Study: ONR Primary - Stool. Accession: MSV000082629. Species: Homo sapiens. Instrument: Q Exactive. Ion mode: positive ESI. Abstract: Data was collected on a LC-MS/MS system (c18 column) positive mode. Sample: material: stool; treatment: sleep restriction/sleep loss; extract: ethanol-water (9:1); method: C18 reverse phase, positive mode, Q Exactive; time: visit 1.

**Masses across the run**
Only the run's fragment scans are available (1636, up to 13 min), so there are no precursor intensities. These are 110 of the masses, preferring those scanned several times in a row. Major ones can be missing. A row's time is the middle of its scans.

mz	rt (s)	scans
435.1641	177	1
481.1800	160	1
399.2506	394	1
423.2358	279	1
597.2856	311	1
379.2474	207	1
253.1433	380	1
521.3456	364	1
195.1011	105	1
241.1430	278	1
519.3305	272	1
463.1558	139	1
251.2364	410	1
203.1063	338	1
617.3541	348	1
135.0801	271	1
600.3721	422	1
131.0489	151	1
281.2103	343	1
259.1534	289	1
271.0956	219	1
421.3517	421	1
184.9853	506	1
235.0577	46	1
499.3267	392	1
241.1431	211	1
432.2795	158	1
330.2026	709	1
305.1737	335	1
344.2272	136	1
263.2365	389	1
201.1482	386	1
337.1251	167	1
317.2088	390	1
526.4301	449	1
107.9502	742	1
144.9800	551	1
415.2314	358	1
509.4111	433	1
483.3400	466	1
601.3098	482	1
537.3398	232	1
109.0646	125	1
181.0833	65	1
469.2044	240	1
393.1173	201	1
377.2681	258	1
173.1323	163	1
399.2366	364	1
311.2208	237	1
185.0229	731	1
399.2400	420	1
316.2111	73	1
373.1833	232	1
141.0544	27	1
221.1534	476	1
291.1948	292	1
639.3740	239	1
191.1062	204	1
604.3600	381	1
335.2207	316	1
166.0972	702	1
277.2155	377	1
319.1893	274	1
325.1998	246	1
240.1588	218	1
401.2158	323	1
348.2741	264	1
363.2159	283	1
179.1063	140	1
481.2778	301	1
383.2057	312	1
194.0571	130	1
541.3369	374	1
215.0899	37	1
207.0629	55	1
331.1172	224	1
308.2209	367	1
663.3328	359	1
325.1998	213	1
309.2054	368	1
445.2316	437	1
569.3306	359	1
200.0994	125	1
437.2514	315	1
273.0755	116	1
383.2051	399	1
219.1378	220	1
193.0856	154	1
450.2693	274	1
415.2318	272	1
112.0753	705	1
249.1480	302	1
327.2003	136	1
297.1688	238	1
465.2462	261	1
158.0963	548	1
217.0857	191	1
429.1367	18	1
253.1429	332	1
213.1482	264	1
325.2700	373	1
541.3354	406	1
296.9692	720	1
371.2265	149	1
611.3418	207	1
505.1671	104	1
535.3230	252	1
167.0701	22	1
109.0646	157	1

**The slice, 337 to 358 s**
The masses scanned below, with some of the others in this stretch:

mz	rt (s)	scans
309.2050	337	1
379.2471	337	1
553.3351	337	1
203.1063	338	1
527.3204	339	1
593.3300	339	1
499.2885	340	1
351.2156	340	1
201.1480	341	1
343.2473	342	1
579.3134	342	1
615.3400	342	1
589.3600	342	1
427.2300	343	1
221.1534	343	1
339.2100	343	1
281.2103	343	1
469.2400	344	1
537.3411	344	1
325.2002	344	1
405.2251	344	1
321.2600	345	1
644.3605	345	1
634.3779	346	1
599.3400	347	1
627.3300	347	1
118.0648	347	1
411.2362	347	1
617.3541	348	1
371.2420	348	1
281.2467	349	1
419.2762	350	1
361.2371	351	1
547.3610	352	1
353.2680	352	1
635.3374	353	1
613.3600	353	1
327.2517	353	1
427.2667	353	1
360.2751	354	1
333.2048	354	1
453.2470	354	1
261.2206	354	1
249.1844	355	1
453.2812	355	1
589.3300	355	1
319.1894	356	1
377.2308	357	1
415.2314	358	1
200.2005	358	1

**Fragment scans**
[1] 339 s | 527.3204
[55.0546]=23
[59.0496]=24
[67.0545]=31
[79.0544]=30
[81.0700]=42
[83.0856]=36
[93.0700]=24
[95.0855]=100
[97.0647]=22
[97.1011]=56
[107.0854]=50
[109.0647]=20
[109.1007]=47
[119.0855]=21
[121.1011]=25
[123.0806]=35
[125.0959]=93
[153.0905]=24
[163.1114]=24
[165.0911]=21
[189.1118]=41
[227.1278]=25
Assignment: Ion formula probably C28H47O9+. Another ion of the same compound would help confirm this.
Annotated peaks: 55.0546: C4H7+ | 59.0496: C3H7O+ | 67.0545: C5H7+ | 79.0544: C6H7+ | 81.0700: C6H9+ | 83.0856: C6H11+ | 93.0700: C7H9+ | 95.0855: C7H11+ | 97.0647: C6H9O+ | 97.1011: C7H13+ | 107.0854: C8H11+ | 109.0647: C7H9O+ | 109.1007: C8H13+ | 119.0855: C9H11+ | 153.0905: C9H13O2+ | 163.1114: C11H15O+ | 165.0911: C10H13O2+ | 189.1118: C9H17O4+ | 227.1278: C12H19O4+

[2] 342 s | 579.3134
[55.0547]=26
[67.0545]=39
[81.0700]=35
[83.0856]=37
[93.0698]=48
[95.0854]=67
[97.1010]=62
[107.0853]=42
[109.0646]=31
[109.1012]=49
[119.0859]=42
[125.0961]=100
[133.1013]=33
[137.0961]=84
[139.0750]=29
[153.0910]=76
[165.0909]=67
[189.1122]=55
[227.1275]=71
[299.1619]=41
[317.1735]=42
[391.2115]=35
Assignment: Ion formula probably C29H48NaO10+. Another ion of the same compound would help confirm this.
Annotated peaks: 55.0547: C4H7+ | 67.0545: C5H7+ | 81.0700: C6H9+ | 83.0856: C6H11+ | 93.0698: C7H9+ | 95.0854: C7H11+ | 97.1010: C7H13+ | 107.0853: C8H11+ | 109.0646: C7H9O+ | 109.1012: C8H13+ | 119.0859: C9H11+ | 133.1013: C10H13+ | 137.0961: C9H13O+ | 139.0750: C8H11O2+ | 153.0910: C9H13O2+ | 165.0909: C10H13O2+ | 189.1122: C9H17O4+ | 227.1275: C12H19O4+ | 299.1619: C17H24NaO3+ | 317.1735: C19H25O4+ | 391.2115: C22H31O6+

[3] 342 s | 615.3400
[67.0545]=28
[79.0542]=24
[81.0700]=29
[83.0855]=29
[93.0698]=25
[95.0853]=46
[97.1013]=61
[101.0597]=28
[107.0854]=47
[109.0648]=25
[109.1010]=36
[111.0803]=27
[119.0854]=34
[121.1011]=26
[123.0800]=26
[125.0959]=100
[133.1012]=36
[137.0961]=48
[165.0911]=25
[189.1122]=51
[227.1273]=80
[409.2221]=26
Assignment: By mass alone: 165.0911 C10H13O2+, 137.0961 C9H13O+, 133.1012 C10H13+, 119.0854 C9H11+, 111.0803 C7H11O+, 109.1010 C8H13+, 109.0648 C7H9O+, 107.0854 C8H11+, 101.0597 C5H9O2+, 97.1013 C7H13+, 95.0853 C7H11+, 93.0698 C7H9+, 83.0855 C6H11+, 81.0700 C6H9+, 79.0542 C6H7+, 67.0545 C5H7+.

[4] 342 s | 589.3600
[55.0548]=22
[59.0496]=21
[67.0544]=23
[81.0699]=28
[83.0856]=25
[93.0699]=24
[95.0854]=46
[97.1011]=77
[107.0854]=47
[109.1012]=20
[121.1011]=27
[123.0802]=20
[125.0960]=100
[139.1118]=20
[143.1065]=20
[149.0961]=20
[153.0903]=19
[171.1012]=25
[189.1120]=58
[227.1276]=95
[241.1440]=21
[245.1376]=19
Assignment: By mass alone: 171.1012 C9H15O3+, 149.0961 C10H13O+, 143.1065 C8H15O2+, 139.1118 C9H15O+, 109.1012 C8H13+, 107.0854 C8H11+, 97.1011 C7H13+, 95.0854 C7H11+, 93.0699 C7H9+, 83.0856 C6H11+, 81.0699 C6H9+, 67.0544 C5H7+, 59.0496 C3H7O+. Candidate ion formulas, none certain: C34H50N2NaO5+ 0.08.

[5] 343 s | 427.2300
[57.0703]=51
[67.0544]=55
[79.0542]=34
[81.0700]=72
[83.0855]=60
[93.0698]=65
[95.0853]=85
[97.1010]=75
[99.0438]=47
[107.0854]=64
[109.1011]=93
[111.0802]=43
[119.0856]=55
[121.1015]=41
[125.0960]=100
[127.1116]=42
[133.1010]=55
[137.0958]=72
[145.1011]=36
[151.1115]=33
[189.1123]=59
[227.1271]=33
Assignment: Ion formula probably C20H36NaO8+. Another ion of the same compound would help confirm this.
Annotated peaks: 57.0703: C4H9+ | 67.0544: C5H7+ | 79.0542: C6H7+ | 81.0700: C6H9+ | 83.0855: C6H11+ | 93.0698: C7H9+ | 95.0853: C7H11+ | 97.1010: C7H13+ | 99.0438: C5H7O2+ | 107.0854: C8H11+ | 109.1011: C8H13+ | 111.0802: C7H11O+ | 119.0856: C9H11+ | 127.1116: C8H15O+ | 133.1010: C10H13+ | 137.0958: C9H13O+ | 145.1011: C11H13+ | 151.1115: C10H15O+ | 189.1123: C9H17O4+ | 227.1271: C12H19O4+

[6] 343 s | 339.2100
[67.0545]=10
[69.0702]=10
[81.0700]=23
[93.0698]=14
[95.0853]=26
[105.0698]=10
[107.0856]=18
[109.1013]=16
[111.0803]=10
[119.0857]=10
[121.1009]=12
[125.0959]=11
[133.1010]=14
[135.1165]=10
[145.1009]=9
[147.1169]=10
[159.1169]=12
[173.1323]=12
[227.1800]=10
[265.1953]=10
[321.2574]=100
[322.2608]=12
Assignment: By mass alone: 173.1323 C13H17+, 159.1169 C12H15+, 147.1169 C11H15+, 145.1009 C11H13+, 135.1165 C10H15+, 133.1010 C10H13+, 119.0857 C9H11+, 111.0803 C7H11O+, 109.1013 C8H13+, 107.0856 C8H11+, 105.0698 C8H9+, 95.0853 C7H11+, 93.0698 C7H9+, 81.0700 C6H9+, 69.0702 C5H9+, 67.0545 C5H7+.

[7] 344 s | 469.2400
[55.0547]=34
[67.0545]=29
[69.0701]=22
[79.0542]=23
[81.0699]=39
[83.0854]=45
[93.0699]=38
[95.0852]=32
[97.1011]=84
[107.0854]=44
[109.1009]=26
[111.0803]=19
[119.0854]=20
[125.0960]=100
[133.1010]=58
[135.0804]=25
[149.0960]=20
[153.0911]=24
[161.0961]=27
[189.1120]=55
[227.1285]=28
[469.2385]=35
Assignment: Ion formula probably C24H37O9+.
Annotated peaks: 55.0547: C4H7+ | 67.0545: C5H7+ | 69.0701: C5H9+ | 79.0542: C6H7+ | 81.0699: C6H9+ | 83.0854: C6H11+ | 93.0699: C7H9+ | 95.0852: C7H11+ | 97.1011: C7H13+ | 107.0854: C8H11+ | 109.1009: C8H13+ | 111.0803: C7H11O+ | 119.0854: C9H11+ | 133.1010: C10H13+ | 149.0960: C10H13O+ | 153.0911: C9H13O2+ | 161.0961: C11H13O+ | 189.1120: C9H17O4+ | 227.1285: C12H19O4+ | 469.2385: precursor

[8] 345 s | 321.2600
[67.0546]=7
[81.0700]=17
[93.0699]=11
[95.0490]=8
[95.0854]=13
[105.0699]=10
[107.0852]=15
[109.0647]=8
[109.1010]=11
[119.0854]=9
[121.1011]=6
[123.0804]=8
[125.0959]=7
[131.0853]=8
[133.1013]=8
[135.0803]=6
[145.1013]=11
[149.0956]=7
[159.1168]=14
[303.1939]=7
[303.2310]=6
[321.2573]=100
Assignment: By mass alone: 133.1013 C10H13+, 119.0854 C9H11+, 109.1010 C8H13+, 109.0647 C7H9O+, 107.0852 C8H11+, 105.0699 C8H9+, 95.0854 C7H11+, 95.0490 C6H7O+, 93.0699 C7H9+, 81.0700 C6H9+, 67.0546 C5H7+.

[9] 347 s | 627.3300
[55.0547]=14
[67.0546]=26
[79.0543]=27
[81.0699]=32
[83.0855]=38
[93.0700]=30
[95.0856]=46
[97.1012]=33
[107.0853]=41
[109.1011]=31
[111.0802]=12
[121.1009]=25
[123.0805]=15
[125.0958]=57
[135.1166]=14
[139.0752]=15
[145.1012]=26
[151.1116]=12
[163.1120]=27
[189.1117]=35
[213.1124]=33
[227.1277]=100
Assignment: Candidate ion formulas, none certain: C39H47O7+ 0.64. The first would be C39H46O7 as [M+H]+. Under C39H47O7+: assigned product ions: 227.1277 C12H19O4+, 213.1124 C11H17O4+, 189.1117 C9H17O4+, 163.1120 C11H15O+, 151.1116 C10H15O+, 145.1012 C11H13+, 139.0752 C8H11O2+, 135.1166 C10H15+, 111.0802 C7H11O+, 109.1011 C8H13+, 107.0853 C8H11+, 97.1012 C7H13+, 95.0856 C7H11+, 93.0700 C7H9+, 83.0855 C6H11+, 81.0699 C6H9+, 79.0543 C6H7+, 67.0546 C5H7+, 55.0547 C4H7+.

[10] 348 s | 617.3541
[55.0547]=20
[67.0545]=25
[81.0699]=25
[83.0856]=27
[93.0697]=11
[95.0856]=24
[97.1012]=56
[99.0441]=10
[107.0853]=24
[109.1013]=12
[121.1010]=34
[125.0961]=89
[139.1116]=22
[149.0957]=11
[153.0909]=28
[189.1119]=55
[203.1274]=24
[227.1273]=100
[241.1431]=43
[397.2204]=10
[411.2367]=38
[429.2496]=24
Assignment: Ion formula probably C31H53O12+.
Annotated peaks: 55.0547: C4H7+ | 67.0545: C5H7+ | 81.0699: C6H9+ | 83.0856: C6H11+ | 93.0697: C7H9+ | 95.0856: C7H11+ | 97.1012: C7H13+ | 99.0441: C5H7O2+ | 107.0853: C8H11+ | 109.1013: C8H13+ | 139.1116: C9H15O+ | 149.0957: C10H13O+ | 153.0909: C9H13O2+ | 189.1119: C9H17O4+ | 203.1274: C10H19O4+ | 227.1273: C12H19O4+ | 241.1431: C13H21O4+ | 411.2367: C22H35O7+

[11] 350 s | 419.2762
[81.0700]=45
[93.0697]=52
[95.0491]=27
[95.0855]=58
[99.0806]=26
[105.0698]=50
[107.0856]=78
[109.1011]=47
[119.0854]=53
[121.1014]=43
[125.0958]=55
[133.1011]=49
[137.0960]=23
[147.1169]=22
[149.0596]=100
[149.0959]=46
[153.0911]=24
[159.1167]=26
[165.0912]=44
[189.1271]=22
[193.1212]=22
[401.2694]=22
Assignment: By mass alone: 165.0912 C10H13O2+, 159.1167 C12H15+, 153.0911 C9H13O2+, 149.0959 C10H13O+, 147.1169 C11H15+, 137.0960 C9H13O+, 133.1011 C10H13+, 119.0854 C9H11+, 109.1011 C8H13+, 107.0856 C8H11+, 105.0698 C8H9+, 99.0806 C6H11O+, 95.0855 C7H11+, 95.0491 C6H7O+, 93.0697 C7H9+, 81.0700 C6H9+. Candidate ion formulas, none certain: C23H40NaO5+ 0.09.

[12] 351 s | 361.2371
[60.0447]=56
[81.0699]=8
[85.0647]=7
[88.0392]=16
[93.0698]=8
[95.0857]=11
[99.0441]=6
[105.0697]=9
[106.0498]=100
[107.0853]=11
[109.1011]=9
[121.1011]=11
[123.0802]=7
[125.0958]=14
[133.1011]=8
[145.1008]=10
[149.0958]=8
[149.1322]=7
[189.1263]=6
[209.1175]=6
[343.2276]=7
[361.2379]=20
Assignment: The ion is C22H33O4+. A better scan would help confirm this. Much of the strong signal is not assigned to this ion.

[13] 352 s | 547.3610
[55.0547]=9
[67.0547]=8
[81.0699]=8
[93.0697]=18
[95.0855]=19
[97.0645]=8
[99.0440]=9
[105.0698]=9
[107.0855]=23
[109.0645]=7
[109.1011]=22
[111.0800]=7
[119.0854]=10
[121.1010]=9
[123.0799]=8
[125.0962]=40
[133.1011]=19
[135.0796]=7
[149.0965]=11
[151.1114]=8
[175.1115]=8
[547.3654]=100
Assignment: Candidate ion formulas, none certain: C32H51O7+ 0.58. Under C32H51O7+: assigned product ions: 175.1115 C12H15O+, 151.1114 C10H15O+, 149.0965 C10H13O+, 133.1011 C10H13+, 119.0854 C9H11+, 111.0800 C7H11O+, 109.1011 C8H13+, 109.0645 C7H9O+, 107.0855 C8H11+, 105.0698 C8H9+, 99.0440 C5H7O2+, 97.0645 C6H9O+, 95.0855 C7H11+, 93.0697 C7H9+, 81.0699 C6H9+, 67.0547 C5H7+, 55.0547 C4H7+. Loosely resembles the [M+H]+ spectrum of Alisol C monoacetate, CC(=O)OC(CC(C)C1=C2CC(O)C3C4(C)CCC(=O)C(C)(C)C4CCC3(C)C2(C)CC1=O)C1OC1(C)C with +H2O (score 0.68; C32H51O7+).

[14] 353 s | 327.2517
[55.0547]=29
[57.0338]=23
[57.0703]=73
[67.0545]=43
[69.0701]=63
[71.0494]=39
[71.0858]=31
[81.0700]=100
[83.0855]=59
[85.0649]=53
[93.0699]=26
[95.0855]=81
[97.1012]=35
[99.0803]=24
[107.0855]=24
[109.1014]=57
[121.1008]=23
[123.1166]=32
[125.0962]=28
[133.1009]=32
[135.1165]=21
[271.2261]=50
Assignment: A weak lead: MG 16:1;O, C19H36O5, [M+H-H2O]+.
Annotated peaks: 55.0547: C4H7+ | 57.0338: C3H5O+ | 57.0703: C4H9+ | 67.0545: C5H7+ | 69.0701: C5H9+ | 71.0494: C4H7O+ | 71.0858: C5H11+ | 81.0700: C6H9+ | 83.0855: C6H11+ | 85.0649: C5H9O+ | 93.0699: C7H9+ | 95.0855: C7H11+ | 97.1012: C7H13+ | 99.0803: C6H11O+ | 107.0855: C8H11+ | 109.1014: C8H13+ | 123.1166: C9H15+ | 133.1009: C10H13+ | 135.1165: C10H15+ loss of C9H20O4 | 271.2261: C16H31O3+ loss of C3H4O

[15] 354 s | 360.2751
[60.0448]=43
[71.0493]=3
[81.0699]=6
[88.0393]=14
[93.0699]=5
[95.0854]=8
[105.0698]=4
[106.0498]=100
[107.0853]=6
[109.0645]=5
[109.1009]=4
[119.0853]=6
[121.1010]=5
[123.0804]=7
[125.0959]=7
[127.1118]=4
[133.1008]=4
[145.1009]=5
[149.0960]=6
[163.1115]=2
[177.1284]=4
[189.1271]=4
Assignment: Likely formula C19H37NO5 ([M+H]+, ion C19H38NO5+).
Annotated peaks: 60.0448: C2H6NO+ | 81.0699: C6H9+ | 88.0393: C3H6NO2+ | 93.0699: C7H9+ | 95.0854: C7H11+ | 105.0698: C8H9+ | 106.0498: C3H8NO3+ | 107.0853: C8H11+ | 109.0645: C7H9O+ | 109.1009: C8H13+ | 119.0853: C9H11+ | 133.1008: C10H13+ | 145.1009: C11H13+ | 149.0960: C10H13O+ | 189.1271: C13H17O+

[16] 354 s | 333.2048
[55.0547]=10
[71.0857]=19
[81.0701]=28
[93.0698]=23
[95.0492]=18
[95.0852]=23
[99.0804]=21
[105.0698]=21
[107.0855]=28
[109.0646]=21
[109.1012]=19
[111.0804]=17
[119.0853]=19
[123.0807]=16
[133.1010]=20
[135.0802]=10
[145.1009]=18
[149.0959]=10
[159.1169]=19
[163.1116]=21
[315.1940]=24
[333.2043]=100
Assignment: The ion is C20H29O4+. A better scan would help confirm this.
Annotated peaks: 55.0547: C4H7+ | 71.0857: C5H11+ | 81.0701: C6H9+ | 93.0698: C7H9+ | 95.0492: C6H7O+ | 95.0852: C7H11+ | 99.0804: C6H11O+ | 105.0698: C8H9+ | 107.0855: C8H11+ | 109.0646: C7H9O+ | 109.1012: C8H13+ | 111.0804: C7H11O+ | 119.0853: C9H11+ | 133.1010: C10H13+ | 145.1009: C11H13+ loss of C9H16O4 | 149.0959: C10H13O+ loss of C10H16O3 | 159.1169: C12H15+ loss of C8H14O4 | 163.1116: C11H15O+ loss of C9H14O3 | 333.2043: precursor

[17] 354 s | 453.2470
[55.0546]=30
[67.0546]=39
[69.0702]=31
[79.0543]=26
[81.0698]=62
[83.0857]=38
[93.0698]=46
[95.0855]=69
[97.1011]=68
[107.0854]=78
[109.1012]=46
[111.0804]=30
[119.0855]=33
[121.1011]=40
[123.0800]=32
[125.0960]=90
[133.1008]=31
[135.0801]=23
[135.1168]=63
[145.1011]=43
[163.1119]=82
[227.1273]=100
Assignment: Possibly a dimer of the ion at 227.1273. Candidate ion formulas, none certain: C24H37O8+ 0.85. Under C24H37O8+: assigned product ions: 227.1273 C12H19O4+, 163.1119 C11H15O+, 145.1011 C11H13+, 135.1168 C10H15+, 133.1008 C10H13+, 119.0855 C9H11+, 111.0804 C7H11O+, 109.1012 C8H13+, 107.0854 C8H11+, 97.1011 C7H13+, 95.0855 C7H11+, 93.0698 C7H9+, 83.0857 C6H11+, 81.0698 C6H9+, 79.0543 C6H7+, 69.0702 C5H9+, 67.0546 C5H7+, 55.0546 C4H7+. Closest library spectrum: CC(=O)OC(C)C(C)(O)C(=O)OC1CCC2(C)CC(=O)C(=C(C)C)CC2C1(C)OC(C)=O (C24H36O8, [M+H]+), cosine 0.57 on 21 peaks; too weak to name it.

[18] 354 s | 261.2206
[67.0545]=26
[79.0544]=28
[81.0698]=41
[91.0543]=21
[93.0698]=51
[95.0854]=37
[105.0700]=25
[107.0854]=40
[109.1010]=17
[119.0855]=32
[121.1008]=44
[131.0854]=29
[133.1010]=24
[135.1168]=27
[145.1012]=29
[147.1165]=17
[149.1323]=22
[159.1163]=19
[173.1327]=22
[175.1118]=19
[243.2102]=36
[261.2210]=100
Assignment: The ion is C18H29O+.
Annotated peaks: 67.0545: C5H7+ loss of C13H22O | 79.0544: C6H7+ loss of C12H22O | 81.0698: C6H9+ loss of C12H20O | 91.0543: C7H7+ loss of C11H22O | 93.0698: C7H9+ loss of C11H20O | 95.0854: C7H11+ loss of C11H18O | 105.0700: C8H9+ loss of C10H20O | 107.0854: C8H11+ loss of C10H18O | 109.1010: C8H13+ loss of C10H16O | 119.0855: C9H11+ loss of C9H18O | 131.0854: C10H11+ loss of C8H18O | 133.1010: C10H13+ loss of C8H16O | 135.1168: C10H15+ loss of C8H14O | 145.1012: C11H13+ loss of C7H16O | 147.1165: C11H15+ loss of C7H14O | 149.1323: C11H17+ loss of C7H12O | 159.1163: C12H15+ loss of C6H14O | 173.1327: C13H17+ loss of C5H12O | 175.1118: C12H15O+ loss of C6H14 | 243.2102: C18H27+ loss of H2O | 261.2210: precursor

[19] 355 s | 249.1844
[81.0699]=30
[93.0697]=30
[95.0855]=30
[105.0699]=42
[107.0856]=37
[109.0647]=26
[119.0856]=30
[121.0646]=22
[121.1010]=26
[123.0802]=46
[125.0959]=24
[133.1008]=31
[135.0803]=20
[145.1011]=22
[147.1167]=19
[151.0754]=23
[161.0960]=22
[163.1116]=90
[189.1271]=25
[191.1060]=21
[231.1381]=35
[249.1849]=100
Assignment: The ion is C16H25O2+.
Annotated peaks: 81.0699: C6H9+ loss of C10H16O2 | 93.0697: C7H9+ loss of C9H16O2 | 95.0855: C7H11+ loss of C9H14O2 | 105.0699: C8H9+ loss of C8H16O2 | 107.0856: C8H11+ loss of C8H14O2 | 109.0647: C7H9O+ loss of C9H16O | 119.0856: C9H11+ loss of C7H14O2 | 121.0646: C8H9O+ loss of C8H16O | 133.1008: C10H13+ loss of C6H12O2 | 145.1011: C11H13+ loss of C5H12O2 | 147.1167: C11H15+ loss of C5H10O2 | 151.0754: C9H11O2+ loss of C7H14 | 161.0960: C11H13O+ loss of C5H12O | 163.1116: C11H15O+ loss of C5H10O | 189.1271: C13H17O+ loss of C3H8O | 191.1060: C12H15O2+ loss of C4H10 | 249.1849: precursor

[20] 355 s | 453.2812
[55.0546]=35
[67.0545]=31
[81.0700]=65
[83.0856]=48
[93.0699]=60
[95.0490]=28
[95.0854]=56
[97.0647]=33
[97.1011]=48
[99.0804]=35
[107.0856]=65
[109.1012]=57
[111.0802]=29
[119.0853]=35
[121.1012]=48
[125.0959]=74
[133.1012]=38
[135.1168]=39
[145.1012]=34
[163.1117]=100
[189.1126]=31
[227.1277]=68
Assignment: By mass alone: 163.1117 C11H15O+, 145.1012 C11H13+, 135.1168 C10H15+, 133.1012 C10H13+, 119.0853 C9H11+, 111.0802 C7H11O+, 109.1012 C8H13+, 107.0856 C8H11+, 99.0804 C6H11O+, 97.1011 C7H13+, 97.0647 C6H9O+, 95.0854 C7H11+, 95.0490 C6H7O+, 93.0699 C7H9+, 83.0856 C6H11+, 81.0700 C6H9+, 67.0545 C5H7+, 55.0546 C4H7+. Candidate ion formulas, none certain: C23H42NaO7+ 0.26.

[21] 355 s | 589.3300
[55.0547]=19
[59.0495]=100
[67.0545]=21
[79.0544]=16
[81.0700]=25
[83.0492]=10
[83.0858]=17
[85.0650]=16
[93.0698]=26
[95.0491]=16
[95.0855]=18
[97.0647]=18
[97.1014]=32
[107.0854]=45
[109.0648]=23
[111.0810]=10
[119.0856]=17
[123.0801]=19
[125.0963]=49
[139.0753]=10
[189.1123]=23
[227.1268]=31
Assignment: Candidate ion formulas, none certain: C40H45O4+ 0.69. The first would be C40H44O4 as [M+H]+. Under C40H45O4+: peaks explained: 227.1268 C12H19O4+, 189.1123 C9H17O4+, 139.0753 C8H11O2+, 119.0856 C9H11+, 111.0810 C7H11O+, 109.0648 C7H9O+, 107.0854 C8H11+, 97.1014 C7H13+, 97.0647 C6H9O+, 95.0855 C7H11+, 95.0491 C6H7O+, 93.0698 C7H9+, 85.0650 C5H9O+, 83.0858 C6H11+, 83.0492 C5H7O+, 81.0700 C6H9+, 79.0544 C6H7+, 67.0545 C5H7+, 59.0495 C3H7O+, 55.0547 C4H7+.

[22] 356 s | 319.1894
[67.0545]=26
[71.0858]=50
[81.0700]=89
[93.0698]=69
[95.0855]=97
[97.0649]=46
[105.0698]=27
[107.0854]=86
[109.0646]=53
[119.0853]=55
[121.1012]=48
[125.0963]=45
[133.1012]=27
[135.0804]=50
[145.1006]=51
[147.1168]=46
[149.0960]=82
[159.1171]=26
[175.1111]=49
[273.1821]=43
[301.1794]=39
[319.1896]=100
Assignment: Ion formula probably C19H27O4+. The call may need more than this one scan.
Annotated peaks: 67.0545: C5H7+ | 71.0858: C5H11+ | 81.0700: C6H9+ | 93.0698: C7H9+ | 95.0855: C7H11+ | 97.0649: C6H9O+ | 105.0698: C8H9+ | 107.0854: C8H11+ | 109.0646: C7H9O+ | 119.0853: C9H11+ | 133.1012: C10H13+ loss of C9H14O4 | 145.1006: C11H13+ loss of C8H14O4 | 147.1168: C11H15+ loss of C8H12O4 | 149.0960: C10H13O+ loss of C9H14O3 | 159.1171: C12H15+ loss of C7H12O4 | 175.1111: C12H15O+ loss of C7H12O3 | 301.1794: C19H25O3+ loss of H2O | 319.1896: precursor

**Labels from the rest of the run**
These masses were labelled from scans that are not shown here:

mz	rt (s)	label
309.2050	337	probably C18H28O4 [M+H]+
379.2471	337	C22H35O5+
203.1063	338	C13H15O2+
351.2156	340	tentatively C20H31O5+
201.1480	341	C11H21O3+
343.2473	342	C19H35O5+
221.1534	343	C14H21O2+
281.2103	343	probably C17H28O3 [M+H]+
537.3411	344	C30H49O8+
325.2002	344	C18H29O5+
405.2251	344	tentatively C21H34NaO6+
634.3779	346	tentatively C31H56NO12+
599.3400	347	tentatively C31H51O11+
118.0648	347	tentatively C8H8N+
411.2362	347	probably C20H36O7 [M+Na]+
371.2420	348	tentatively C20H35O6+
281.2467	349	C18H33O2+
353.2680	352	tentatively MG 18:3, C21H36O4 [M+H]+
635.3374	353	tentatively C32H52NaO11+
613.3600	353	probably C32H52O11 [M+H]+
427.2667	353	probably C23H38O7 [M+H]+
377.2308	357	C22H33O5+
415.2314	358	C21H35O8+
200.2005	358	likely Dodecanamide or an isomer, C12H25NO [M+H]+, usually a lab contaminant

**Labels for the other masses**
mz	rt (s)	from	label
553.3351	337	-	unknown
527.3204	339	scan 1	tentatively C28H47O9+
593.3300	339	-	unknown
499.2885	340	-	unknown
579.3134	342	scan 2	tentatively C29H48NaO10+
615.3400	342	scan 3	unknown
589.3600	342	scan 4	unknown
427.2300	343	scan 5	tentatively C20H36NaO8+
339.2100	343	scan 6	unknown
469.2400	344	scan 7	tentatively C24H37O9+
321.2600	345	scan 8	unknown
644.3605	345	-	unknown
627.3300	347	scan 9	unknown
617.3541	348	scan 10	tentatively C31H53O12+
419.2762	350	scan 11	unknown
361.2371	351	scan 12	probably C22H33O4+ (the spectrum may be mixed)
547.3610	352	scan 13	unknown
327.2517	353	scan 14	tentatively MG 16:1;O, C19H36O5 [M+H-H2O]+
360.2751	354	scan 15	probably C19H37NO5 [M+H]+
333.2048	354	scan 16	probably C20H29O4+
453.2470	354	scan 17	unknown
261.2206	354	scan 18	C18H29O+
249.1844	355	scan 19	C16H25O2+
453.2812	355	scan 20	unknown
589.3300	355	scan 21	unknown
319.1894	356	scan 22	tentatively C19H27O4+